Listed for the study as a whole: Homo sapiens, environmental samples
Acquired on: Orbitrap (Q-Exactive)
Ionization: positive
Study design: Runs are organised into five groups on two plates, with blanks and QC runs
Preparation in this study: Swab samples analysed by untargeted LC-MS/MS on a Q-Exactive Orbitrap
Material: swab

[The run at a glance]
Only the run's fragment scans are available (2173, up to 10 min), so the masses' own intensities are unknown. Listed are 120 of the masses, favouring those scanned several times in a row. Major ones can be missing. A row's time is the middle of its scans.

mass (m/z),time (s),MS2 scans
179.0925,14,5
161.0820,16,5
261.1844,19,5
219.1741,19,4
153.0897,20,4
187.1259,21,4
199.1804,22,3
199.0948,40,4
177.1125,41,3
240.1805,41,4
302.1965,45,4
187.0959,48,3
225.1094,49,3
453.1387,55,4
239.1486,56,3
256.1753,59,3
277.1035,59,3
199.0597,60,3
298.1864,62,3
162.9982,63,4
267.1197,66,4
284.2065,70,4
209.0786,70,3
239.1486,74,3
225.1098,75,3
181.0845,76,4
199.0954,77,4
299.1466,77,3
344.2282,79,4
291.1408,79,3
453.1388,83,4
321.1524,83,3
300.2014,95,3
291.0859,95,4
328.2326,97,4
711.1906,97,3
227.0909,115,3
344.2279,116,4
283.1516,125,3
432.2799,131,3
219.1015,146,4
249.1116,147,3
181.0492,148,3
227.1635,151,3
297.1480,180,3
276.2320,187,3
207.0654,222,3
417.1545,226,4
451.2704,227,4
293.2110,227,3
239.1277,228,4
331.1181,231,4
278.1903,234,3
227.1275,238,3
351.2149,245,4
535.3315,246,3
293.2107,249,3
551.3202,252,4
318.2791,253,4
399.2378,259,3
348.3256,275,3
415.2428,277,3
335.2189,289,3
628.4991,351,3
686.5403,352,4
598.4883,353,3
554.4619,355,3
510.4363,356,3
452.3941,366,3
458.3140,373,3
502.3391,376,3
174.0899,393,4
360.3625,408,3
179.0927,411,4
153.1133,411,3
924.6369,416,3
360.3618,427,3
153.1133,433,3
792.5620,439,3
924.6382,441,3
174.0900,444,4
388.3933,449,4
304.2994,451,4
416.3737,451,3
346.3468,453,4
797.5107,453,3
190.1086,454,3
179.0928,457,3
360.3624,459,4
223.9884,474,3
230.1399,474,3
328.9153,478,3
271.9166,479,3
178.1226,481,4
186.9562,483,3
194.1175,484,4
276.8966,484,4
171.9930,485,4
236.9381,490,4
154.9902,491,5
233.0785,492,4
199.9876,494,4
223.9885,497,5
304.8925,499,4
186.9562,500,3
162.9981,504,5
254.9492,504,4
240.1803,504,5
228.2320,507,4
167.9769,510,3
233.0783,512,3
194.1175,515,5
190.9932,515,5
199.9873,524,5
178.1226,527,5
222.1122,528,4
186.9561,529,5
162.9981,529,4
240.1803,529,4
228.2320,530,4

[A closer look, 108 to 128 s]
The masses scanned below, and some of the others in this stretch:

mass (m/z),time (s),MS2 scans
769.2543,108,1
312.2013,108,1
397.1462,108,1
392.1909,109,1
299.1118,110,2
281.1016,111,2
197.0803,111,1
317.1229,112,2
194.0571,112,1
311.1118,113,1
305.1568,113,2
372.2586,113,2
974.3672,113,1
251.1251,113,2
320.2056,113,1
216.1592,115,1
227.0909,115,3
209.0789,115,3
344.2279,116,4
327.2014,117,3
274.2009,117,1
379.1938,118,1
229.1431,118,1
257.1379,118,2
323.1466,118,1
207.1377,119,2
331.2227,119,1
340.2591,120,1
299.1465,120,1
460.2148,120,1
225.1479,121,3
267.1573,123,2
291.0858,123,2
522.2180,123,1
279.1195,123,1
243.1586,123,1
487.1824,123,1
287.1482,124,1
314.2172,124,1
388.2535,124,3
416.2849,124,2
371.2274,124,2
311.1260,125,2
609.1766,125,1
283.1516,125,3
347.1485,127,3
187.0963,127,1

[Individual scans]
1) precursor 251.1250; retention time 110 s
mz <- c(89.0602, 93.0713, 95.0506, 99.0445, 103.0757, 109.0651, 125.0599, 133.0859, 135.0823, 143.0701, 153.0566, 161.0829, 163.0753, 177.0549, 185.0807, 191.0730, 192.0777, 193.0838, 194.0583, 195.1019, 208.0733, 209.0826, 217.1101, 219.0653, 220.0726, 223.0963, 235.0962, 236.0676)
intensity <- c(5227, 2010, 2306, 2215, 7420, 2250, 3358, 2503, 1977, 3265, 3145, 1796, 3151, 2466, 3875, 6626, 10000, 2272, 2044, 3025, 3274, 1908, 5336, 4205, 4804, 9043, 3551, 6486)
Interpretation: Small ions: 125.0599 C7H9O2+, 109.0651 C7H9O+, 103.0757 C5H11O2+, 99.0445 C5H7O2+, 89.0602 C4H9O2+. Possible markers: 89.0602 (polyethylene glycol unit).

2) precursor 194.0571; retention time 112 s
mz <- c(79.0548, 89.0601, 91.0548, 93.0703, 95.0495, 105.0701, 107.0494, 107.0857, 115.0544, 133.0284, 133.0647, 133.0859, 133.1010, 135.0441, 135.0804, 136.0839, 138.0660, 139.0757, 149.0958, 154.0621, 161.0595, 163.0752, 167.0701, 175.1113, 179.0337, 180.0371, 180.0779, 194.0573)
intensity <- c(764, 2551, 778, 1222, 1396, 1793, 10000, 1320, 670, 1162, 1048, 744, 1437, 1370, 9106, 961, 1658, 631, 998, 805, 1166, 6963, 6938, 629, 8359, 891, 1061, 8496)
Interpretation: Small ions: 139.0757 C8H11O2+, 138.0660 C6H8N3O+, 115.0544 C9H7+, 95.0495 C6H7O+, 91.0548 C7H7+, 89.0601 C4H9O2+, 79.0548 C6H7+. Possible markers: 89.0601 (polyethylene glycol unit).

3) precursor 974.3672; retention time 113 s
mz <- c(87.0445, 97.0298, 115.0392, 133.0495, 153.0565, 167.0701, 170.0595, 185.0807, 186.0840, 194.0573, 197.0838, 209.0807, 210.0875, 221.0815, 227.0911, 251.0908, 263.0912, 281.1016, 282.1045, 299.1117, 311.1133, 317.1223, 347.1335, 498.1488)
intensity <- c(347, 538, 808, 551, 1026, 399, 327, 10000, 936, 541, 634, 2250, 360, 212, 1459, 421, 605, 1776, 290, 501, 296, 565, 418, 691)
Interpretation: Tentative composition C40H64NO26+.
Annotated peaks:
  115.0392 C5H7O3+
  133.0495 C5H9O4+
  153.0565 C11H7N+•
  185.0807 C9H13O4+
  209.0807 C11H13O4+
  227.0911 C11H15O5+
  251.0908 C13H15O5+
  263.0912 C14H15O5+
  281.1016 C14H17O6+
  299.1117 C14H19O7+
  317.1223 C14H21O8+
  347.1335 C15H23O9+
  498.1488 C36H20NO2+

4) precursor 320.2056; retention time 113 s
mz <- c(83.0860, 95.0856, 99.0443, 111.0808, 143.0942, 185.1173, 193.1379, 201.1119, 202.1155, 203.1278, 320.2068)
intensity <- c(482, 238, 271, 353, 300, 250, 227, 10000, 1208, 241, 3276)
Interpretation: Ranked ion formulas (unconfirmed): C15H30NO6+ 0.43.

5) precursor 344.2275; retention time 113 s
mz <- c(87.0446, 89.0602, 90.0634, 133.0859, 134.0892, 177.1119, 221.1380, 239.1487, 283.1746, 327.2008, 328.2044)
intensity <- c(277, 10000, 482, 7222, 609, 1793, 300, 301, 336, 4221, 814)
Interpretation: [M+NH4]+ of C14H30O8: heptaethylene glycol, OCCOCCOCCOCCOCCOCCOCCO.
Annotated peaks:
  89.0602 C4H9O2+ (piece *CCOCCO)
  177.1119 C8H17O4+ (piece *CCOCCOCCOCCO)
  327.2008 C14H31O8+ (NH3 lost)
Candidates for C14H30O8 [M+NH4]+, with the chance of each:
  heptaethylene glycol, OCCOCCOCCOCCOCCOCCOCCO: 96%
  other: 4%

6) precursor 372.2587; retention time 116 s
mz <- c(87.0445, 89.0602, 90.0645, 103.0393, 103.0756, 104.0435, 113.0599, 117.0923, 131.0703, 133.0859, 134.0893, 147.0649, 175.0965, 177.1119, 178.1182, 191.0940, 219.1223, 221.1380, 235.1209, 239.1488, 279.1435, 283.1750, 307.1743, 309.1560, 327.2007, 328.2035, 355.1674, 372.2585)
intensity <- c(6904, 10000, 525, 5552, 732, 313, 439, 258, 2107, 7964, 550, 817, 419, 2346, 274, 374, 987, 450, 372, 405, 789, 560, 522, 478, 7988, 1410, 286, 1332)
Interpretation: C16H38NO8+; most likely C16H34O8 as [M+NH4]+. No structure assigned. Class: Organooxygen compounds.
Annotated peaks:
  87.0445 C4H7O2+
  89.0602 C4H9O2+
  103.0393 C4H7O3+
  103.0756 C5H11O2+
  113.0599 C6H9O2+
  131.0703 C6H11O3+
  147.0649 C6H11O4+
  175.0965 C8H15O4+
  177.1119 C8H17O4+
  239.1488 C10H23O6+ (C6H15NO2 lost)
  283.1750 C12H27O7+ (C4H11NO lost)
  327.2007 C14H31O8+ (C2H7N lost)
  372.2585 precursor

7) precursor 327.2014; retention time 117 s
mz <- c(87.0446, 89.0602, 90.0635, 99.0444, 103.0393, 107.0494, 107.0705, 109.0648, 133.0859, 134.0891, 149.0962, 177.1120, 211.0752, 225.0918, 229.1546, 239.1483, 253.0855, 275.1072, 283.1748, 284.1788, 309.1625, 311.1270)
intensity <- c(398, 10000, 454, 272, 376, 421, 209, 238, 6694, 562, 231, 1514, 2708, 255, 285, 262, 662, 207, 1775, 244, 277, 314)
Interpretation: Elutes with scan 5, and the two masses fit one molecule, C14H30O8, as [M+NH4]+ there and [M+H]+ here. [M+H]+ of C14H30O8; probably heptaethylene glycol, OCCOCCOCCOCCOCCOCCOCCO or a near isomer.
Annotated peaks:
  89.0602 C4H9O2+
  107.0494 C7H7O+
  177.1120 C8H17O4+ (C6H14O4 lost)
  283.1748 C12H27O7+ (C2H4O lost)
Candidates for C14H30O8 [M+H]+, with the chance of each:
  heptaethylene glycol, OCCOCCOCCOCCOCCOCCOCCO: 49%
  other: 51%

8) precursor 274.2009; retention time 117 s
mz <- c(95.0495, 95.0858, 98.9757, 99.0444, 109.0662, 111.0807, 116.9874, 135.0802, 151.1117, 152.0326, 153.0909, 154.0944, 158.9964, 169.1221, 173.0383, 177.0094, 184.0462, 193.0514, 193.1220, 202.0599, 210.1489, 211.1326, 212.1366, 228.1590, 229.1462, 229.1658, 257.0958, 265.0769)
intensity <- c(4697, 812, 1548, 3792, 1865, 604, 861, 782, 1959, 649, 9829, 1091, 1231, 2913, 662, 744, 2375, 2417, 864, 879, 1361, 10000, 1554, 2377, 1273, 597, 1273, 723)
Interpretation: Tentative composition C14H28NO4+.

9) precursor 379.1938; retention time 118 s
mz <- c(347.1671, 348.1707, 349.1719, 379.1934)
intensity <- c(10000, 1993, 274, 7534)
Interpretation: Tentative composition C22H24FN4O+.
Annotated peaks:
  347.1671 C21H20FN4+ (CH4O lost)
  379.1934 precursor

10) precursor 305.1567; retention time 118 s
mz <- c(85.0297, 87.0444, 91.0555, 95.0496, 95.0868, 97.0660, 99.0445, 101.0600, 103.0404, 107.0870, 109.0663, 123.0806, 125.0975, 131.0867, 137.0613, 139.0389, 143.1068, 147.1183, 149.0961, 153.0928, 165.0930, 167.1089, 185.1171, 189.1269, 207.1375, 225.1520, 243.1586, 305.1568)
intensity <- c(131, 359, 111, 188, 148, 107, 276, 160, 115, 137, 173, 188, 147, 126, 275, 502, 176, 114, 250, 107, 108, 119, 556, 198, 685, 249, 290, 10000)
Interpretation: Tentative composition C12H26NaO7+. This ion alone may not settle the call.

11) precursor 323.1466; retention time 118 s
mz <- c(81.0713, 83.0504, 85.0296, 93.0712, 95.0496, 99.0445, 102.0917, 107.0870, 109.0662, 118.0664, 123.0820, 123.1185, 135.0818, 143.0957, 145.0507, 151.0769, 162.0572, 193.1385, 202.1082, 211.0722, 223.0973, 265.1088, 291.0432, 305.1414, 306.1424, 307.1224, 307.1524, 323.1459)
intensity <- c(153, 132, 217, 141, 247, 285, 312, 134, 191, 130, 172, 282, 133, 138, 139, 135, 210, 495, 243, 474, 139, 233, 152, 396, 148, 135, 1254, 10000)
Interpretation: Tentative composition C15H24NaO6+.

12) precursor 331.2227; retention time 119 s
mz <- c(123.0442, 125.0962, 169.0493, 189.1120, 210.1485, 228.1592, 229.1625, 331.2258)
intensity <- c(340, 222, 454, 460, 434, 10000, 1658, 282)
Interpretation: Ranked ion formulas (unconfirmed): C16H31N2O5+ 0.31.

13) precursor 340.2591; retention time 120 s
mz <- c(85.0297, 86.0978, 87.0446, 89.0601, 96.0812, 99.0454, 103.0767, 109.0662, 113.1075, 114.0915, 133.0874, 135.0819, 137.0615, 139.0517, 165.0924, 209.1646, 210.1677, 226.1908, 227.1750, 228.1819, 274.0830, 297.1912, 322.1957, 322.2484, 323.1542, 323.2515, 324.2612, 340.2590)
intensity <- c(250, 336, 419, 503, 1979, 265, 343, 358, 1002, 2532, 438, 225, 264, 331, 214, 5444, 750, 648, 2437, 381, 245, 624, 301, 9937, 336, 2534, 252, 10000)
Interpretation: [M+H]+ of C18H33N3O3, probably O=C1CCCCCNC(=O)CCCCCNC(=O)CCCCCN1.
Annotated peaks:
  87.0446 C4H7O2+
  96.0812 C6H10N+
  113.1075 C6H13N2+
  114.0915 C6H12NO+
  209.1646 C12H21N2O+ (C6H13NO2 lost)
  226.1908 C12H24N3O+ (C6H10O2 lost)
  227.1750 C12H23N2O2+ (C6H11NO lost)
  322.2484 C18H32N3O2+ (H2O lost)
  340.2590 precursor
Candidates for C18H33N3O3 [M+H]+, with the chance of each:
  O=C1CCCCCNC(=O)CCCCCNC(=O)CCCCCN1: 73%
  other: 27%

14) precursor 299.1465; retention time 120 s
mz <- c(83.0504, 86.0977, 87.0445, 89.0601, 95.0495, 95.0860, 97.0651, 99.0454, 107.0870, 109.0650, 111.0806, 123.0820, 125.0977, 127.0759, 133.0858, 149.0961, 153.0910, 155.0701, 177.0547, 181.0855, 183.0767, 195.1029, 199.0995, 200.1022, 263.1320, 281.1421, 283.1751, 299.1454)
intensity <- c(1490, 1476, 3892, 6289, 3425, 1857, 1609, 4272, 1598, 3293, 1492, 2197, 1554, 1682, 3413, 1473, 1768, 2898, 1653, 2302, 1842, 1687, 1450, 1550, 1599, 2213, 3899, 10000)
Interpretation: Small ions: 149.0961 C10H13O+, 127.0759 C7H11O2+, 111.0806 C7H11O+, 109.0650 C7H9O+, 97.0651 C6H9O+, 95.0860 C7H11+, 95.0495 C6H7O+, 89.0601 C4H9O2+, 87.0445 C4H7O2+. Possible markers: 89.0601 (polyethylene glycol unit).

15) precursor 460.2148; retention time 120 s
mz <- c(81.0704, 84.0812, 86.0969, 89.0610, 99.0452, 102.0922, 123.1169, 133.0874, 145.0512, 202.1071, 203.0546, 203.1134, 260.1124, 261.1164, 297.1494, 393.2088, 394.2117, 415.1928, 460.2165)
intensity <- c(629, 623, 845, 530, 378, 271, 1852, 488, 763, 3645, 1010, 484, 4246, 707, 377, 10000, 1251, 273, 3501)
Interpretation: Small ions: 145.0512 C7H5N4+, 123.1169 C9H15+, 86.0969 C5H12N+, 84.0812 C5H10N+, 81.0704 C6H9+.

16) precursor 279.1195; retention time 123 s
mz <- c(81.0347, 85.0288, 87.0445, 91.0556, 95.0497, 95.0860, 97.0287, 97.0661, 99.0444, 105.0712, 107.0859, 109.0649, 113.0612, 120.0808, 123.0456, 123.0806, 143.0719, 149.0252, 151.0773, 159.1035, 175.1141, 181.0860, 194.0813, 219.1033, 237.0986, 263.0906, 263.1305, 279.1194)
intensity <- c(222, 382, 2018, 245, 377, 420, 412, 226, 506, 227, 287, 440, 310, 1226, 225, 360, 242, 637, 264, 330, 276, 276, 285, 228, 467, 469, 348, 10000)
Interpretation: Small ions: 123.0806 C8H11O+, 109.0649 C7H9O+, 107.0859 C8H11+, 99.0444 C5H7O2+, 97.0287 C5H5O2+, 95.0860 C7H11+, 95.0497 C6H7O+, 87.0445 C4H7O2+, 85.0288 C4H5O2+.

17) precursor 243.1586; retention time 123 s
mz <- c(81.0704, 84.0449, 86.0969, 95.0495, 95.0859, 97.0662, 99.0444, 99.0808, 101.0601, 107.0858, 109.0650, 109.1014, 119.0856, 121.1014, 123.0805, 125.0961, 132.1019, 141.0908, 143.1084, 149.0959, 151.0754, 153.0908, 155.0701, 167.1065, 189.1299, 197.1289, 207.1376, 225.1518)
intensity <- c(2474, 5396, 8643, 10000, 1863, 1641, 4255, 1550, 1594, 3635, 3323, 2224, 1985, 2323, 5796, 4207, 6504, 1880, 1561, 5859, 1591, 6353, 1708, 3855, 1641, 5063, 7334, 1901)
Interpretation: Neutral losses: 2 H2O to 207.1376. Small ions: 155.0701 C8H11O3+, 125.0961 C8H13O+, 123.0805 C8H11O+, 121.1014 C9H13+, 109.1014 C8H13+, 109.0650 C7H9O+, 107.0858 C8H11+, 101.0601 C5H9O2+, 99.0808 C6H11O+, 99.0444 C5H7O2+, 95.0859 C7H11+, 95.0495 C6H7O+, 86.0969 C5H12N+, 81.0704 C6H9+. Possible markers: 86.0969 (leucine or isoleucine immonium).

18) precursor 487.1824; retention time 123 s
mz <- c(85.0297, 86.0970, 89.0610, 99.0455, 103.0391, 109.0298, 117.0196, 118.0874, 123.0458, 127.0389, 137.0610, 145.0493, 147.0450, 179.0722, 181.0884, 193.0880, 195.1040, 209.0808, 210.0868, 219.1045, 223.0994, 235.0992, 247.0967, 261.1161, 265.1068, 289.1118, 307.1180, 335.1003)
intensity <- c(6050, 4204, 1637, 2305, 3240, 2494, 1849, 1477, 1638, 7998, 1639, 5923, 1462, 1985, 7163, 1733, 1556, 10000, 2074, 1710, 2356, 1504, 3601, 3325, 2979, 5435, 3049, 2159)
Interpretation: Small ions: 127.0389 C6H7O3+, 103.0391 C4H7O3+, 86.0970 C5H12N+. Possible markers: 86.0970 (leucine or isoleucine immonium).

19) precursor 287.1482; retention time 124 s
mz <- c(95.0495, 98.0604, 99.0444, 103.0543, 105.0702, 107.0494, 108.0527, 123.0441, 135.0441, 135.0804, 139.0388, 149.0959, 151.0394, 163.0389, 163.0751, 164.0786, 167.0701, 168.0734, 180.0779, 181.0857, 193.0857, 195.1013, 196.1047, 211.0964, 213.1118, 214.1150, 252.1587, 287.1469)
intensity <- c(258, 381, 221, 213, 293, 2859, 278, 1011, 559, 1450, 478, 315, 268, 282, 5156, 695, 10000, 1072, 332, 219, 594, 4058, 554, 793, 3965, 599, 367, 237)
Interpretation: C14H23O6+; most likely C14H22O6 as [M+H]+. No structure assigned.
Annotated peaks:
  107.0494 C7H7O+ (C7H16O5 lost)
  123.0441 C7H7O2+ (C7H16O4 lost)
  135.0441 C8H7O2+
  135.0804 C9H11O+ (C5H12O5 lost)
  139.0388 C7H7O3+ (C7H16O3 lost)
  167.0701 C9H11O3+ (C5H12O3 lost)
  193.0857 C11H13O3+
  195.1013 C11H15O3+ (C3H8O3 lost)
  211.0964 C11H15O4+ (C3H8O2 lost)
  213.1118 C11H17O4+ (C3H6O2 lost)
  287.1469 precursor
Candidates for C14H22O6 [M+H]+, with the chance of each:
  COc1cc(CCCO)cc(OC)c1OC(CO)CO: 14%
  other: 86%

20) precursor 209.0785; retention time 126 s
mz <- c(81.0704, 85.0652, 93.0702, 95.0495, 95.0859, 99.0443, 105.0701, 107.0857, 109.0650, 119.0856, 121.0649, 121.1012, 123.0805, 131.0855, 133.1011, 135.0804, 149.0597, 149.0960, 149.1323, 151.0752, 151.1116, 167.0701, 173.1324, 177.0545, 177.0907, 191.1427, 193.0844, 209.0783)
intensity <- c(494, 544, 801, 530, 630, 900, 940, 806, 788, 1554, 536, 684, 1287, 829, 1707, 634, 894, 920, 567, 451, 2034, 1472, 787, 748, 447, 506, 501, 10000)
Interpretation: Small ions: 123.0805 C8H11O+, 109.0650 C7H9O+, 107.0857 C8H11+, 99.0443 C5H7O2+, 95.0859 C7H11+, 95.0495 C6H7O+, 93.0702 C7H9+, 85.0652 C5H9O+, 81.0704 C6H9+.

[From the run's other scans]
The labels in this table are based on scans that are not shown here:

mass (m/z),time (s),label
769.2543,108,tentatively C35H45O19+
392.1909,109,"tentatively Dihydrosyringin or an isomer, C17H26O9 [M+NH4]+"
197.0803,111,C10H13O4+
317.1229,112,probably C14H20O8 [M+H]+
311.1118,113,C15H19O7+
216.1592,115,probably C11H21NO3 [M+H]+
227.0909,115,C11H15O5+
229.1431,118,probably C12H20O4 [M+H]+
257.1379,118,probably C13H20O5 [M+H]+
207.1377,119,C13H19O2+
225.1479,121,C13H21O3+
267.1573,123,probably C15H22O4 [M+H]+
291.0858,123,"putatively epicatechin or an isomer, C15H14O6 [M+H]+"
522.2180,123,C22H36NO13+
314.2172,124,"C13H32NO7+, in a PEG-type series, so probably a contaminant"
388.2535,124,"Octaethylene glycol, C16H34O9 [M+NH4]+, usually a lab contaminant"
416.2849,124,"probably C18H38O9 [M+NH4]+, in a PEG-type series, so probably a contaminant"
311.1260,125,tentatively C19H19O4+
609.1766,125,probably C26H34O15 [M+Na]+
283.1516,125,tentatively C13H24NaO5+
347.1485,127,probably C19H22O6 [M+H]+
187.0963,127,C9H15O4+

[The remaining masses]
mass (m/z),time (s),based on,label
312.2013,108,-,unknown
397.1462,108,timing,probably [M+Na]+ of the molecule that gives 392.1909 (tentatively Dihydrosyringin or an isomer)
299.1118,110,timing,probably [M+H-H2O]+ of the molecule that gives 317.1229 (C14H20O8)
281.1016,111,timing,probably [M+H-2H2O]+ of the molecule that gives 317.1229 (C14H20O8)
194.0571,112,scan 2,unknown
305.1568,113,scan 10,tentatively C12H26NaO7+
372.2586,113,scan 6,"probably C16H34O8 [M+NH4]+, in a PEG-type series, so probably a contaminant"
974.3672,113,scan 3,tentatively C40H64NO26+
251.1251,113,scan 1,unknown
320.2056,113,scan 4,unknown
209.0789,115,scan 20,unknown
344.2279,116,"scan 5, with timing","probably [M+NH4]+ of the molecule that gives 327.2014 (likely heptaethylene glycol or an isomer), usually a lab contaminant"
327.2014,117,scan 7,"likely heptaethylene glycol or an isomer, C14H30O8 [M+H]+, usually a lab contaminant"
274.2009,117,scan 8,tentatively C14H28NO4+
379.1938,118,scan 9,tentatively C22H24FN4O+
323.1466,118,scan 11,tentatively C15H24NaO6+
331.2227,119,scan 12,unknown
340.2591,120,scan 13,"likely O=C1CCCCCNC(=O)CCCCCNC(=O)CCCCCN1, C18H33N3O3 [M+H]+, usually a lab contaminant"
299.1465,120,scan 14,unknown
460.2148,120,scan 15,unknown
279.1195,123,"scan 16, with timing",probably [M+Na]+ of the molecule that gives 257.1379 (C13H20O5)
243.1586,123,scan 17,unknown
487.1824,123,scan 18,unknown
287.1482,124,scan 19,probably C14H22O6 [M+H]+
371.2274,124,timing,"probably [M+H]+ of the molecule that gives 388.2535 (Octaethylene glycol), usually a lab contaminant"

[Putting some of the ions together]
- At 109 s, 2 masses probably come from one molecule, tentatively Dihydrosyringin or an isomer (C17H26O9): 392.1909 [M+NH4]+ and 397.1462 [M+Na]+.
- At 112 s, 3 masses probably come from one molecule, C14H20O8: 317.1229 [M+H]+, 299.1118 [M+H-H2O]+ and 281.1016 [M+H-2H2O]+.
- At 117 s, 2 masses probably come from one molecule, likely heptaethylene glycol or an isomer (C14H30O8), usually a lab contaminant: 327.2014 [M+H]+ and 344.2279 [M+NH4]+.
- At 118 s, 2 masses probably come from one molecule, C13H20O5: 257.1379 [M+H]+ and 279.1195 [M+Na]+.
- At 124 s, 2 masses probably come from one molecule, Octaethylene glycol (C16H34O9), usually a lab contaminant: 388.2535 [M+NH4]+ and 371.2274 [M+H]+.